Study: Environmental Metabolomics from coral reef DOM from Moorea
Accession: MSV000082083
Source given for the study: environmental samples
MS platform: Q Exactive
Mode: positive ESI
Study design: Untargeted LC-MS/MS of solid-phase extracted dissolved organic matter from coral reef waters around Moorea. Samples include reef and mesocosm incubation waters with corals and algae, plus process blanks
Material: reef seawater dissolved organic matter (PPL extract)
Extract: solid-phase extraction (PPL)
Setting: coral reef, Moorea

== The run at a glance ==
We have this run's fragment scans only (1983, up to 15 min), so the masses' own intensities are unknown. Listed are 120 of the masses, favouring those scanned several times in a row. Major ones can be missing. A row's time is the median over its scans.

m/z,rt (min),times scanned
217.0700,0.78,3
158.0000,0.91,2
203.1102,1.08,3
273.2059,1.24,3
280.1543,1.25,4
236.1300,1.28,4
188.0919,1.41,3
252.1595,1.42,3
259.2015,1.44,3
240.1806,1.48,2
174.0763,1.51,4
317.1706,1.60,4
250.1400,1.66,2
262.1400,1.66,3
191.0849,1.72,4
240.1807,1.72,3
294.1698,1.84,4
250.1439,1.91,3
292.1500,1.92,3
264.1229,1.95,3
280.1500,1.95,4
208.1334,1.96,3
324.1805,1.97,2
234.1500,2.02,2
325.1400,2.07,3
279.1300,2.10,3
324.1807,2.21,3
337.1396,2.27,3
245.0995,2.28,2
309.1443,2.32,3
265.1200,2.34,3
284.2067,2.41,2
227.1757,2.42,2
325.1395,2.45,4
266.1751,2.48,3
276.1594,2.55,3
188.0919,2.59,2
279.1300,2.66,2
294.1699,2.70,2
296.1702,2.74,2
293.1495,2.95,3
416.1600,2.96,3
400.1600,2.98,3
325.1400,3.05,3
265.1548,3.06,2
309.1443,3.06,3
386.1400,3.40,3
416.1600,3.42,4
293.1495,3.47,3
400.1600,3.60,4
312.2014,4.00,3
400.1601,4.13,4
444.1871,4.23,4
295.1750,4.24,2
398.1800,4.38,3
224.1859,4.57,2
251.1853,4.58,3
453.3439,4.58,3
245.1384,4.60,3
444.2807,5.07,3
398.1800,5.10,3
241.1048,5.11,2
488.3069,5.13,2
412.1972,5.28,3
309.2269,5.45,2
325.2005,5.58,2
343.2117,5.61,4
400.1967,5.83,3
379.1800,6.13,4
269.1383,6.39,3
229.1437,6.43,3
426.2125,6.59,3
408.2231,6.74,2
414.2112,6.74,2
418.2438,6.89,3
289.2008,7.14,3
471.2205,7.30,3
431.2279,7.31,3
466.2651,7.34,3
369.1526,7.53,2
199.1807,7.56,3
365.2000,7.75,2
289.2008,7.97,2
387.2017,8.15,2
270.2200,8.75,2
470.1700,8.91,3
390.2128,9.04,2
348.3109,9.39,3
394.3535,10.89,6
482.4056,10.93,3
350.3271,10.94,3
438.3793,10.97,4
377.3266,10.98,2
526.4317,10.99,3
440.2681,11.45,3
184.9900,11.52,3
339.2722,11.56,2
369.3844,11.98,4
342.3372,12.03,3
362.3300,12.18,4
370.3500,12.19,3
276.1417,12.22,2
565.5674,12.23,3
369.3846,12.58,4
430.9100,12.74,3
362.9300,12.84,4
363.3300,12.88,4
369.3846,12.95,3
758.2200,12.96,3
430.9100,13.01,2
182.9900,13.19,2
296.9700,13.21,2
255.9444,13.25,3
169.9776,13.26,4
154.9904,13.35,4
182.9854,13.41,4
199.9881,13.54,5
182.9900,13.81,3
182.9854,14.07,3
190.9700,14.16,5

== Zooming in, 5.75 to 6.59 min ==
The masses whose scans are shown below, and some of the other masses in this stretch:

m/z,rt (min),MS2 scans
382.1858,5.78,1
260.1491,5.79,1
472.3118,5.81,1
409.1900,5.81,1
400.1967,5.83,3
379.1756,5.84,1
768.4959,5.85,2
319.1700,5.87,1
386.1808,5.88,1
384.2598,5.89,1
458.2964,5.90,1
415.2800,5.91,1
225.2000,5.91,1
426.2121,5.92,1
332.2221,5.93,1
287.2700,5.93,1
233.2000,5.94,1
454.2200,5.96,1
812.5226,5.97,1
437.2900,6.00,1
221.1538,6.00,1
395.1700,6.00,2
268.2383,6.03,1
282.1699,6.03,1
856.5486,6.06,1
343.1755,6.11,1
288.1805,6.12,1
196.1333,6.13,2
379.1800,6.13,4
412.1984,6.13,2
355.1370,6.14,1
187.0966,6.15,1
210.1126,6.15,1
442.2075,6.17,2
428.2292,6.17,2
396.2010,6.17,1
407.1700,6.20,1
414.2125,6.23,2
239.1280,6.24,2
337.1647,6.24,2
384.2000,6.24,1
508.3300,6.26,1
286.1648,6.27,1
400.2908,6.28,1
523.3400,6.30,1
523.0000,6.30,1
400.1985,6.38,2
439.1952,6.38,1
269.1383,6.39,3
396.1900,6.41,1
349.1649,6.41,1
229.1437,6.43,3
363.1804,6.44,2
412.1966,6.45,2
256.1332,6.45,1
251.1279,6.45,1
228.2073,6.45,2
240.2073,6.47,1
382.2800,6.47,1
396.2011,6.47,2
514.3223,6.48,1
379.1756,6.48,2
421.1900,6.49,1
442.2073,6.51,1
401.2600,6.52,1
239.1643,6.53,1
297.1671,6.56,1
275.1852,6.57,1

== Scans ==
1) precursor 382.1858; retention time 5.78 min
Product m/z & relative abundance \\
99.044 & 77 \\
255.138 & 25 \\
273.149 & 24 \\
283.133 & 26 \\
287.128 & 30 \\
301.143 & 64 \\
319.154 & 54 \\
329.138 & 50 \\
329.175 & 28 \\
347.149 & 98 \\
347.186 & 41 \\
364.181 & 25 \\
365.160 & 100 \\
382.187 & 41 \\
Ion C19H28NO7+, likely [M+NH4]+ of C19H24O7; structure open.
Assigned peaks: 382.187: C19H28NO7+ precursor | 365.160: C19H25O7+ (loss of NH3) | 347.149: C19H23O6+ (loss of H2O + NH3) | 329.138: C19H21O5+ (loss of 2 H2O + NH3) | 319.154: C18H23O5+ (loss of CH5NO2) | 301.143: C18H21O4+ | 287.128: C17H19O4+ | 283.133: C18H19O3+ | 273.149: C17H21O3+ | 255.138: C17H19O2+ | 99.044: C5H7O2+

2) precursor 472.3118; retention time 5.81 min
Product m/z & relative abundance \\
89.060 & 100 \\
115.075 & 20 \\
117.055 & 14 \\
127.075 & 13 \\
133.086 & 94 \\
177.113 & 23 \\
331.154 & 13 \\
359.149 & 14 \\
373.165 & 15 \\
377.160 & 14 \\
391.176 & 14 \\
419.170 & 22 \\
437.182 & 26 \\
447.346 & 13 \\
Ion formula probably C21H46NO10+. This spectrum alone may not be enough to confirm it.
Assigned peaks: 177.113: C8H17O4+ | 133.086: C6H13O3+ | 127.075: C7H11O2+ | 117.055: C5H9O3+ | 115.075: C6H11O2+ | 89.060: C4H9O2+

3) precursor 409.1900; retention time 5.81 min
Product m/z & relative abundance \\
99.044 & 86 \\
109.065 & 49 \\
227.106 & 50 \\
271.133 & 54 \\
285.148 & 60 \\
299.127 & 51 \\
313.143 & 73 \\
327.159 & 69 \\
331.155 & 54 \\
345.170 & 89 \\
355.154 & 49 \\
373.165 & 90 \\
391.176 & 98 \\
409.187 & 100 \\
Likely calcium adduct ion: CaC17H36NO5Cl+. This scan alone may not settle the call.

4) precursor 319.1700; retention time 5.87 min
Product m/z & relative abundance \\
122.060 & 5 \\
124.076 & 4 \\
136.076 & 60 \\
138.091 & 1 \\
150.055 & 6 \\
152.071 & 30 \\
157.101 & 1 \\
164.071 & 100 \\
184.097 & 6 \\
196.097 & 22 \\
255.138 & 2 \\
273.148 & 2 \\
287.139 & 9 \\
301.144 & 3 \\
No annotation.

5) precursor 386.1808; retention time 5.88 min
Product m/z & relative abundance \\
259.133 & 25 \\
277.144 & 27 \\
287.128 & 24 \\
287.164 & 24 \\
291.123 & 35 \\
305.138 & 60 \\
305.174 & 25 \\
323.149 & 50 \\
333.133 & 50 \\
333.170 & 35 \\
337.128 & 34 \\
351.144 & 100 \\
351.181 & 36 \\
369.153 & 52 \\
Neutral losses: NH3 to 369.153, H2O + NH3 to 351.144.

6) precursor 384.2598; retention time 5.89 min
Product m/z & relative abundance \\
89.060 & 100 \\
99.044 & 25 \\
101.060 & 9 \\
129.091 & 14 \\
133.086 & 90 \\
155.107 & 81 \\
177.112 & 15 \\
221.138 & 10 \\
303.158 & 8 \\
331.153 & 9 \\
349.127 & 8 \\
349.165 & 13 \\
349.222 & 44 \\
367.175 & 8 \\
Ion C17H38NO8+, likely [M+NH4]+ of C17H34O8; structure open.
Assigned peaks: 349.222: C17H33O7+ (loss of H2O + NH3) | 221.138: C10H21O5+ | 177.112: C8H17O4+ | 155.107: C9H15O2+ | 133.086: C6H13O3+ | 129.091: C7H13O2+ | 101.060: C5H9O2+ | 99.044: C5H7O2+ | 89.060: C4H9O2+

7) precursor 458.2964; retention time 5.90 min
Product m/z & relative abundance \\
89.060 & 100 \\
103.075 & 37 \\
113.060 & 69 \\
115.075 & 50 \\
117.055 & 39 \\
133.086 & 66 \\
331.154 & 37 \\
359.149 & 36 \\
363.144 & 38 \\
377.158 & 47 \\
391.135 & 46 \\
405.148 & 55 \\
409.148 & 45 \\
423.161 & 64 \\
Ion formula probably C20H44NO10+. This scan alone may not settle the call. Much of the strong signal is not assigned to this ion.

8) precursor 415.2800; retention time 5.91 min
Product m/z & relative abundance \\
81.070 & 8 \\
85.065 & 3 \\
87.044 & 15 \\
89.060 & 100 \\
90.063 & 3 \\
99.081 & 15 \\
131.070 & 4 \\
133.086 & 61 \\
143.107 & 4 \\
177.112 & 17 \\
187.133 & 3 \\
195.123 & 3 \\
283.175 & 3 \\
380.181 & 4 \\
Fragments with one fitting formula: 133.086 C6H13O3+, 99.081 C6H11O+, 89.060 C4H9O2+, 87.044 C4H7O2+, 81.070 C6H9+. Often a marker: 133.086 (polyethylene glycol unit), 89.060 (polyethylene glycol unit); isomers are possible. Candidate ion formulas, none certain: C21H39N2O6+, score 0.33.

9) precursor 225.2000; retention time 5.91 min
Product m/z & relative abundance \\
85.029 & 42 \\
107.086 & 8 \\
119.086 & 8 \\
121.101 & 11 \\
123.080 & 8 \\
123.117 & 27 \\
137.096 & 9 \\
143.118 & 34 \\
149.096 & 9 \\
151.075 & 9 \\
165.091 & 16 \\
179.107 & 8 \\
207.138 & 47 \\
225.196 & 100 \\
Unknown.

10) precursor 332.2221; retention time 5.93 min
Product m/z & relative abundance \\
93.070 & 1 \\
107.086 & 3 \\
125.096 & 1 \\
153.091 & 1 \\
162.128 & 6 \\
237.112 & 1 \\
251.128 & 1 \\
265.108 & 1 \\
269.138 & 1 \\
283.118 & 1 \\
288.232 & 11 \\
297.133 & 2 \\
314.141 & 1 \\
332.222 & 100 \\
The ion is C20H30NO3+. This scan alone may not settle the call.
Assigned peaks: 332.222: C20H30NO3+ precursor | 288.232: C19H30NO+ (loss of CO2) | 162.128: C11H16N+ | 153.091: C9H13O2+ | 125.096: C8H13O+ | 107.086: C8H11+ | 93.070: C7H9+

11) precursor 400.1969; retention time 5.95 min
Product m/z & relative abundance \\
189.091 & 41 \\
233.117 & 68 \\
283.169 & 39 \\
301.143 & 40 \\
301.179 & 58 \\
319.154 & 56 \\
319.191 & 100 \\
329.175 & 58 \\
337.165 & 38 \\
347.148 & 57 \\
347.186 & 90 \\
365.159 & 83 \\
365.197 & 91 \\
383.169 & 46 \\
Ion C19H30NO8+, likely [M+NH4]+ of C19H26O8; structure open.
Assigned peaks: 347.148: C19H23O6+ (loss of 2 H2O + NH3) | 337.165: C18H25O6+ (loss of CH5NO2) | 319.154: C18H23O5+ | 301.143: C18H21O4+ | 233.117: C14H17O3+ | 189.091: C12H13O2+

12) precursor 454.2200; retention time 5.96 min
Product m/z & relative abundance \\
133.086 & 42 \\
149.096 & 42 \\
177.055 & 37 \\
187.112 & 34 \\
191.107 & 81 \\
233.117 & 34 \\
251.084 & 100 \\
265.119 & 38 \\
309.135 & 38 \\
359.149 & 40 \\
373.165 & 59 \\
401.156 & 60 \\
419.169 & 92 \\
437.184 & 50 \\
Fragments with one fitting formula: 149.096 C10H13O+, 133.086 C6H13O3+. Often a marker: 133.086 (polyethylene glycol unit); isomers are possible.

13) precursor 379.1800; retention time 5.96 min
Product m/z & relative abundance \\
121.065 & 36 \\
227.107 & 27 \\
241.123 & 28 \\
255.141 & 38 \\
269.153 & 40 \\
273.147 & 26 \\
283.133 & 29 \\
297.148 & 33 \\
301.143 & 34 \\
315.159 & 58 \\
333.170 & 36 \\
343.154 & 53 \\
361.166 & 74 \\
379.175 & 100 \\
Likely calcium adduct ion: CaC16H34NO4Cl+.

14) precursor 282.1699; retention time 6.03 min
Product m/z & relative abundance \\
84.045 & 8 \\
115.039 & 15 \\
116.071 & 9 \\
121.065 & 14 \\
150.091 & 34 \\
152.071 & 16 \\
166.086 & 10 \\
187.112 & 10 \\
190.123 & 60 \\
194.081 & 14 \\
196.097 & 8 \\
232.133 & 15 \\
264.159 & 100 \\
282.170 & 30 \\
Ion C15H24NO4+, likely [M+H]+ of C15H23NO4; structure open.
Assigned peaks: 282.170: C15H24NO4+ precursor | 264.159: C15H22NO3+ (loss of H2O) | 232.133: C14H18NO2+ | 196.097: C10H14NO3+ (loss of C5H10O) | 194.081: C10H12NO3+ (loss of C5H12O) | 190.123: C12H16NO+ (loss of C3H8O3) | 187.112: C13H15O+ | 166.086: C9H12NO2+ | 152.071: C8H10NO2+ | 150.091: C9H12NO+ | 121.065: C8H9O+ | 116.071: C5H10NO2+ | 115.039: C5H7O3+ | 84.045: C4H6NO+

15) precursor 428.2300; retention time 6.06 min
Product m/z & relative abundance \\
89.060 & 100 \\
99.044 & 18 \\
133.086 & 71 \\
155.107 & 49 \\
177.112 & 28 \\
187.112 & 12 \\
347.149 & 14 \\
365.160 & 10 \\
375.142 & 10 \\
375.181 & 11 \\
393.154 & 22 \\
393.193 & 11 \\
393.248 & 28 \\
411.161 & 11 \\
Neutral losses: H2O + NH3 to 393.193. Fragments with one fitting formula: 155.107 C9H15O2+, 133.086 C6H13O3+, 99.044 C5H7O2+, 89.060 C4H9O2+. Often a marker: 133.086 (polyethylene glycol unit), 89.060 (polyethylene glycol unit); isomers are possible.

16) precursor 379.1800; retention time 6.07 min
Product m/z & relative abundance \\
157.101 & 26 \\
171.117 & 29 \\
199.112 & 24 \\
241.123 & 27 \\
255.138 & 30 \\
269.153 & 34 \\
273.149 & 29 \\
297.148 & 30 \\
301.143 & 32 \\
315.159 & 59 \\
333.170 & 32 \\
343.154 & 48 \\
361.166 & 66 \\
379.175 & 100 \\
Likely calcium adduct ion: CaC16H34NO4Cl+.

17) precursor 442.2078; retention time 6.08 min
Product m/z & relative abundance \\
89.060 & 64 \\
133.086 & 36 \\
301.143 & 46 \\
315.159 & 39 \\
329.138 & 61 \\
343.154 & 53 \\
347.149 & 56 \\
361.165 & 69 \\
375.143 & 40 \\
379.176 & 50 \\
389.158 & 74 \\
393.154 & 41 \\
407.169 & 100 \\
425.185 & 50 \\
Ion C21H32NO9+, likely [M+NH4]+ of C21H28O9; structure open.
Assigned peaks: 393.154: C20H25O8+ | 379.176: C20H27O7+ (loss of CH5NO2) | 361.165: C20H25O6+ | 347.149: C19H23O6+ | 343.154: C20H23O5+ | 329.138: C19H21O5+ | 315.159: C19H23O4+ | 301.143: C18H21O4+ | 133.086: C6H13O3+ | 89.060: C4H9O2+

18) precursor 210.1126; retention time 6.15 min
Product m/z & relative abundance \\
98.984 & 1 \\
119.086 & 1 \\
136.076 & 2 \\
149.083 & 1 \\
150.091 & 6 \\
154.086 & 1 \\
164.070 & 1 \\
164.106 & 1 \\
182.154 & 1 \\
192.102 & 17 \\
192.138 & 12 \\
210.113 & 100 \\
Ion C11H16NO3+, likely [M+H]+ of C11H15NO3; structure open.
Assigned peaks: 210.113: C11H16NO3+ precursor | 192.102: C11H14NO2+ (loss of H2O) | 164.106: C10H14NO+ (loss of CH2O2) | 154.086: C8H12NO2+ (loss of C3H4O) | 150.091: C9H12NO+ (loss of C2H4O2) | 136.076: C8H10NO+ (loss of C3H6O2)

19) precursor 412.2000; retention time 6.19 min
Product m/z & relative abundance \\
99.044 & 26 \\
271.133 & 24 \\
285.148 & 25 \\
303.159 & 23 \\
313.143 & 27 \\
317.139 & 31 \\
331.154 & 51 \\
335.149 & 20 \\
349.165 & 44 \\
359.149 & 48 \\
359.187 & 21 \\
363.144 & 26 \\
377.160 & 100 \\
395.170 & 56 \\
Fragments with one fitting formula: 99.044 C5H7O2+.

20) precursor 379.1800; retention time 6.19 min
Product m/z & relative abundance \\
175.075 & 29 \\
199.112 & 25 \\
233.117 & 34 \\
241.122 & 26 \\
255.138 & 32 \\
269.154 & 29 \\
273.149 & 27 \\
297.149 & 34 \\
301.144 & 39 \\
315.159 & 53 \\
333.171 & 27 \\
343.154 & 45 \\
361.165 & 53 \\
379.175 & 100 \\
Likely calcium adduct ion: CaC16H34NO4Cl+.

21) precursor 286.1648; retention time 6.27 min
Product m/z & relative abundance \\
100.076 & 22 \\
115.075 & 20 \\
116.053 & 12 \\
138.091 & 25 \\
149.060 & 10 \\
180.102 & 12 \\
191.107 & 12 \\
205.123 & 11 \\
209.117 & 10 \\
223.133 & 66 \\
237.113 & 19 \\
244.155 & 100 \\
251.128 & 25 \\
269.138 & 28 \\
The ion is C14H24NO5+.
Assigned peaks: 269.138: C14H21O5+ (loss of NH3) | 251.128: C14H19O4+ (loss of H2O + NH3) | 244.155: C12H22NO4+ (loss of C2H2O) | 237.113: C13H17O4+ | 223.133: C13H19O3+ (loss of CH5NO2) | 209.117: C12H17O3+ (loss of C2H7NO2) | 205.123: C13H17O2+ | 191.107: C12H15O2+ | 180.102: C10H14NO2+ | 149.060: C9H9O2+ | 138.091: C8H12NO+ | 115.075: C6H11O2+ | 100.076: C5H10NO+

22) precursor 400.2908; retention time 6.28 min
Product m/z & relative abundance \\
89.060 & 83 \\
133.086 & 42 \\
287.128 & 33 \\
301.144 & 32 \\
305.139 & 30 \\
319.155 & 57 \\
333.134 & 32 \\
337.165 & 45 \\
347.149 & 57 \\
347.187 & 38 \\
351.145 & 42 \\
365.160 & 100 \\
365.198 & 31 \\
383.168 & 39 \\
Ion formula probably C18H42NO8+. This ion alone may not settle the call. Much of the strong signal is not assigned to this ion.

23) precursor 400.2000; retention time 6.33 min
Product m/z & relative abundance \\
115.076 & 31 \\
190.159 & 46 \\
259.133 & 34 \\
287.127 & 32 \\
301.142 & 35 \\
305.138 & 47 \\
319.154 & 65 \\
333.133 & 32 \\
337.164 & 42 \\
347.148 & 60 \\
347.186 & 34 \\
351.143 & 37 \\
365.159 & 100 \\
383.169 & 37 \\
Fragments with one fitting formula: 115.076 C6H11O2+.

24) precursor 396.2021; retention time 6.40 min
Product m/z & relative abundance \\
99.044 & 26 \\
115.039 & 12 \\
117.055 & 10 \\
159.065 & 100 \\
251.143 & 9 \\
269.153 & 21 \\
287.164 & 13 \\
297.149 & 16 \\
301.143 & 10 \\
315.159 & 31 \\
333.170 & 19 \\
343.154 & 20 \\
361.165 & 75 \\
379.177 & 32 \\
Ion C20H30NO7+, likely [M+NH4]+ of C20H26O7; structure open. This scan alone may not settle the call.
Assigned peaks: 379.177: C20H27O7+ (loss of NH3) | 361.165: C20H25O6+ (loss of H2O + NH3) | 343.154: C20H23O5+ (loss of 2 H2O + NH3) | 333.170: C19H25O5+ (loss of CH5NO2) | 315.159: C19H23O4+ | 301.143: C18H21O4+ | 297.149: C19H21O3+ | 287.164: C18H23O3+ | 269.153: C18H21O2+ | 251.143: C18H19O+ | 159.065: C7H11O4+ | 117.055: C5H9O3+ | 115.039: C5H7O3+ | 99.044: C5H7O2+

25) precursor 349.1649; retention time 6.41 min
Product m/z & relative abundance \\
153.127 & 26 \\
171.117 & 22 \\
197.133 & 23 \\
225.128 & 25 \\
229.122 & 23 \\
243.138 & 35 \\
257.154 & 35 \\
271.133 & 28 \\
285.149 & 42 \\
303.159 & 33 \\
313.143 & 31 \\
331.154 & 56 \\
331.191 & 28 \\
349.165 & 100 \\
The ion is C19H25O6+.
Assigned peaks: 349.165: C19H25O6+ precursor | 331.154: C19H23O5+ (loss of H2O) | 313.143: C19H21O4+ (loss of 2 H2O) | 303.159: C18H23O4+ (loss of CH2O2) | 285.149: C18H21O3+ (loss of CH2O2 + H2O) | 271.133: C17H19O3+ (loss of C2H6O3) | 257.154: C17H21O2+ (loss of C2H4O4) | 243.138: C16H19O2+ | 229.122: C15H17O2+ | 225.128: C16H17O+ | 197.133: C15H17+ | 171.117: C13H15+ | 153.127: C10H17O+

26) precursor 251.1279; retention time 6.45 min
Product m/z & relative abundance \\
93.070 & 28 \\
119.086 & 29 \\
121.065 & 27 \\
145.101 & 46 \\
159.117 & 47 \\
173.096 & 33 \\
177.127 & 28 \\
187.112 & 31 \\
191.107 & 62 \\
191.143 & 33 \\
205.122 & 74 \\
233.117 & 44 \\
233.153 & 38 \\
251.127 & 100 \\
The ion is C14H19O4+.
Assigned peaks: 251.127: C14H19O4+ precursor | 233.117: C14H17O3+ (loss of H2O) | 205.122: C13H17O2+ (loss of CH2O2) | 191.107: C12H15O2+ (loss of C2H4O2) | 187.112: C13H15O+ (loss of CH2O2 + H2O) | 177.127: C12H17O+ (loss of C2H2O3) | 173.096: C12H13O+ (loss of C2H6O3) | 159.117: C12H15+ (loss of C2H4O4) | 145.101: C11H13+ | 121.065: C8H9O+ | 119.086: C9H11+ | 93.070: C7H9+

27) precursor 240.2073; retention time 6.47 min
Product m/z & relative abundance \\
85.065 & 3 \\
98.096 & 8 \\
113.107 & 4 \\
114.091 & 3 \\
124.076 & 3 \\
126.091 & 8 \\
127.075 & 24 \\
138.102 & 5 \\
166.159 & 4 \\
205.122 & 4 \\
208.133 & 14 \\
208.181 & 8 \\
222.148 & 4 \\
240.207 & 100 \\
Neutral losses: CH4O to 208.181. Fragments with one fitting formula: 166.159 C11H20N+, 138.102 C7H12N3+, 126.091 C7H12NO+, 124.076 C7H10NO+, 114.091 C6H12NO+, 113.107 C6H13N2+, 98.096 C6H12N+, 85.065 C5H9O+.

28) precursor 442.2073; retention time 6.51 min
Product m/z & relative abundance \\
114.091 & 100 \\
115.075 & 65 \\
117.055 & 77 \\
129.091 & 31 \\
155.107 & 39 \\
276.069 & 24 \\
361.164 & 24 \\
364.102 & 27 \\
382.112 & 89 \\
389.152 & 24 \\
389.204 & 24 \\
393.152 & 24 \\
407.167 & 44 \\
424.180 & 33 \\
Ion formula probably C21H32NO9+. Class: Prenol lipids.
Assigned peaks: 389.204: C18H31NO8+• | 361.164: C20H25O6+ | 155.107: C9H15O2+ | 129.091: C7H13O2+ | 117.055: C5H9O3+ | 115.075: C6H11O2+

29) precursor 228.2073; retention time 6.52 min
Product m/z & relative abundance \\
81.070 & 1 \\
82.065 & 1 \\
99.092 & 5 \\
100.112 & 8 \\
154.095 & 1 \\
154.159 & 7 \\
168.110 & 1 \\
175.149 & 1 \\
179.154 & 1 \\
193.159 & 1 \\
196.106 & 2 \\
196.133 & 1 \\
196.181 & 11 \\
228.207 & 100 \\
Ion formula probably C12H26N3O+.
Assigned peaks: 228.207: C12H26N3O+ precursor | 196.181: C11H22N3+ (loss of CH4O) | 179.154: C11H19N2+ | 154.159: C10H20N+ (loss of C2H6N2O) | 100.112: C6H14N+ | 99.092: C5H11N2+ | 82.065: C5H8N+ | 81.070: C6H9+

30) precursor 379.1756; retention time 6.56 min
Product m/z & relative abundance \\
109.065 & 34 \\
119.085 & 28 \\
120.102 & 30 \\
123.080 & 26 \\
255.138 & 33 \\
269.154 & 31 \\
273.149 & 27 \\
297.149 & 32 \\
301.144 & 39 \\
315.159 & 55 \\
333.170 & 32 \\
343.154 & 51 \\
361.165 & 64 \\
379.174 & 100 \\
Comes out with scan 24, and together they fit one molecule, C20H26O7, as [M+NH4]+ there and [M+H]+ here. So this ion is probably C20H27O7+.
Assigned peaks: 379.174: C20H27O7+ precursor | 361.165: C20H25O6+ (loss of H2O) | 343.154: C20H23O5+ (loss of 2 H2O) | 333.170: C19H25O5+ (loss of CH2O2) | 315.159: C19H23O4+ (loss of CH2O2 + H2O) | 301.144: C18H21O4+ (loss of C2H6O3) | 297.149: C19H21O3+ | 273.149: C17H21O3+ | 269.154: C18H21O2+ | 255.138: C17H19O2+ | 123.080: C8H11O+ | 119.085: C9H11+ | 109.065: C7H9O+

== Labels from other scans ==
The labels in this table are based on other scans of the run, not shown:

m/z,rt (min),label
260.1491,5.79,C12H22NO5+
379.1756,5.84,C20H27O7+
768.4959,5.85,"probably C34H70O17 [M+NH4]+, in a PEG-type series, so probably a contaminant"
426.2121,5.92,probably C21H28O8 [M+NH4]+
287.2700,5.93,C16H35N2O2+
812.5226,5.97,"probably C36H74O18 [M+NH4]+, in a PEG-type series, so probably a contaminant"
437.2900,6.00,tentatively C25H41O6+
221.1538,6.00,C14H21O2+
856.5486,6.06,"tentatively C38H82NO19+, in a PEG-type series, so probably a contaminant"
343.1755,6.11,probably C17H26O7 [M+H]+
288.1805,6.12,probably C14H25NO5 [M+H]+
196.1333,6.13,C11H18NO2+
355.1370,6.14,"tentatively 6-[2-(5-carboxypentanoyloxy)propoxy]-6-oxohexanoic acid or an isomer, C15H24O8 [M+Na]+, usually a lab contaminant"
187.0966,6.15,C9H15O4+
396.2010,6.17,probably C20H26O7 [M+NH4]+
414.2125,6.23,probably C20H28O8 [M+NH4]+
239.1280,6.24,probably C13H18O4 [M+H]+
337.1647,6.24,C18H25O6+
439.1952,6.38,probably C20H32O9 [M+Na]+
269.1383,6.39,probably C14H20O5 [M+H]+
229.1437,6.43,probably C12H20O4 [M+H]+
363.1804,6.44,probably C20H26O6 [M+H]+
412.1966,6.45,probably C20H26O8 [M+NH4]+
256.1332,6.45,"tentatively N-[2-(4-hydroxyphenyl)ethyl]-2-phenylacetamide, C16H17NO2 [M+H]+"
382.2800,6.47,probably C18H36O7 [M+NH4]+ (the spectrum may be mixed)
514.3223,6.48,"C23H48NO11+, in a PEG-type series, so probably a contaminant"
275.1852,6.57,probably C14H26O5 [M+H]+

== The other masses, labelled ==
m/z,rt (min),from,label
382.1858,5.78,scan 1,probably C19H24O7 [M+NH4]+
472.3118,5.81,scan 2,tentatively C21H46NO10+
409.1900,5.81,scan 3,probably a calcium adduct ion
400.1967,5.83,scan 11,probably C19H26O8 [M+NH4]+
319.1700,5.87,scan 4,no label
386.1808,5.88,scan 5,no label
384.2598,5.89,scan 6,probably C17H34O8 [M+NH4]+
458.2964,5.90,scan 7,tentatively C20H44NO10+ (the spectrum may be mixed)
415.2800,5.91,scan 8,no label
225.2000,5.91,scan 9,no label
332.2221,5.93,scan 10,probably C20H30NO3+
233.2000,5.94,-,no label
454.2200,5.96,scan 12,no label
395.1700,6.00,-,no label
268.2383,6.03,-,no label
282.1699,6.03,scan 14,probably C15H23NO4 [M+H]+
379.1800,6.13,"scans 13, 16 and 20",probably a calcium adduct ion
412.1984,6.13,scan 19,no label
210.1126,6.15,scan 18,probably C11H15NO3 [M+H]+
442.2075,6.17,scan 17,probably C21H28O9 [M+NH4]+
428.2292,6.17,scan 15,no label
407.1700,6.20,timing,probably [M+H-H2O]+ of the molecule that gives 442.2075 (C21H28O9)
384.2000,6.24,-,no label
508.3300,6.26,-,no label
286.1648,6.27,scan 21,C14H24NO5+
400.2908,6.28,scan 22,tentatively C18H42NO8+ (the spectrum may be mixed)
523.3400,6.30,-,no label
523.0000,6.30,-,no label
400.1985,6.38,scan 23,no label
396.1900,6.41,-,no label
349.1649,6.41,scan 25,C19H25O6+
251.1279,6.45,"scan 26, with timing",probably [M+H-H2O]+ of the molecule that gives 269.1383 (C14H20O5)
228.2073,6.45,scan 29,tentatively C12H26N3O+
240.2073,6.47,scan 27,no label
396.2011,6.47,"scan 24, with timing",probably [M+NH4]+ of the molecule that gives 379.1756 (C20H26O7)
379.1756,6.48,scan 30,probably C20H26O7 [M+H]+
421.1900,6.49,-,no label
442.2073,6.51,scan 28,tentatively C21H32NO9+
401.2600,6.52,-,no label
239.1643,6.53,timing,probably [M+H-2H2O]+ of the molecule that gives 275.1852 (C14H26O5)
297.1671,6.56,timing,probably [M+Na]+ of the molecule that gives 275.1852 (C14H26O5)

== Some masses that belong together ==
- At 6.17 min, 2 masses probably come from one molecule, C21H28O9: 442.2075 [M+NH4]+ and 407.1700 [M+H-H2O]+.
- At 6.39 min, 2 masses probably come from one molecule, C14H20O5: 269.1383 [M+H]+ and 251.1279 [M+H-H2O]+.
- At 6.48 min, 2 masses probably come from one molecule, C20H26O7: 379.1756 [M+H]+ and 396.2011 [M+NH4]+.
- At 6.57 min, 3 masses probably come from one molecule, C14H26O5: 275.1852 [M+H]+, 297.1671 [M+Na]+ and 239.1643 [M+H-2H2O]+.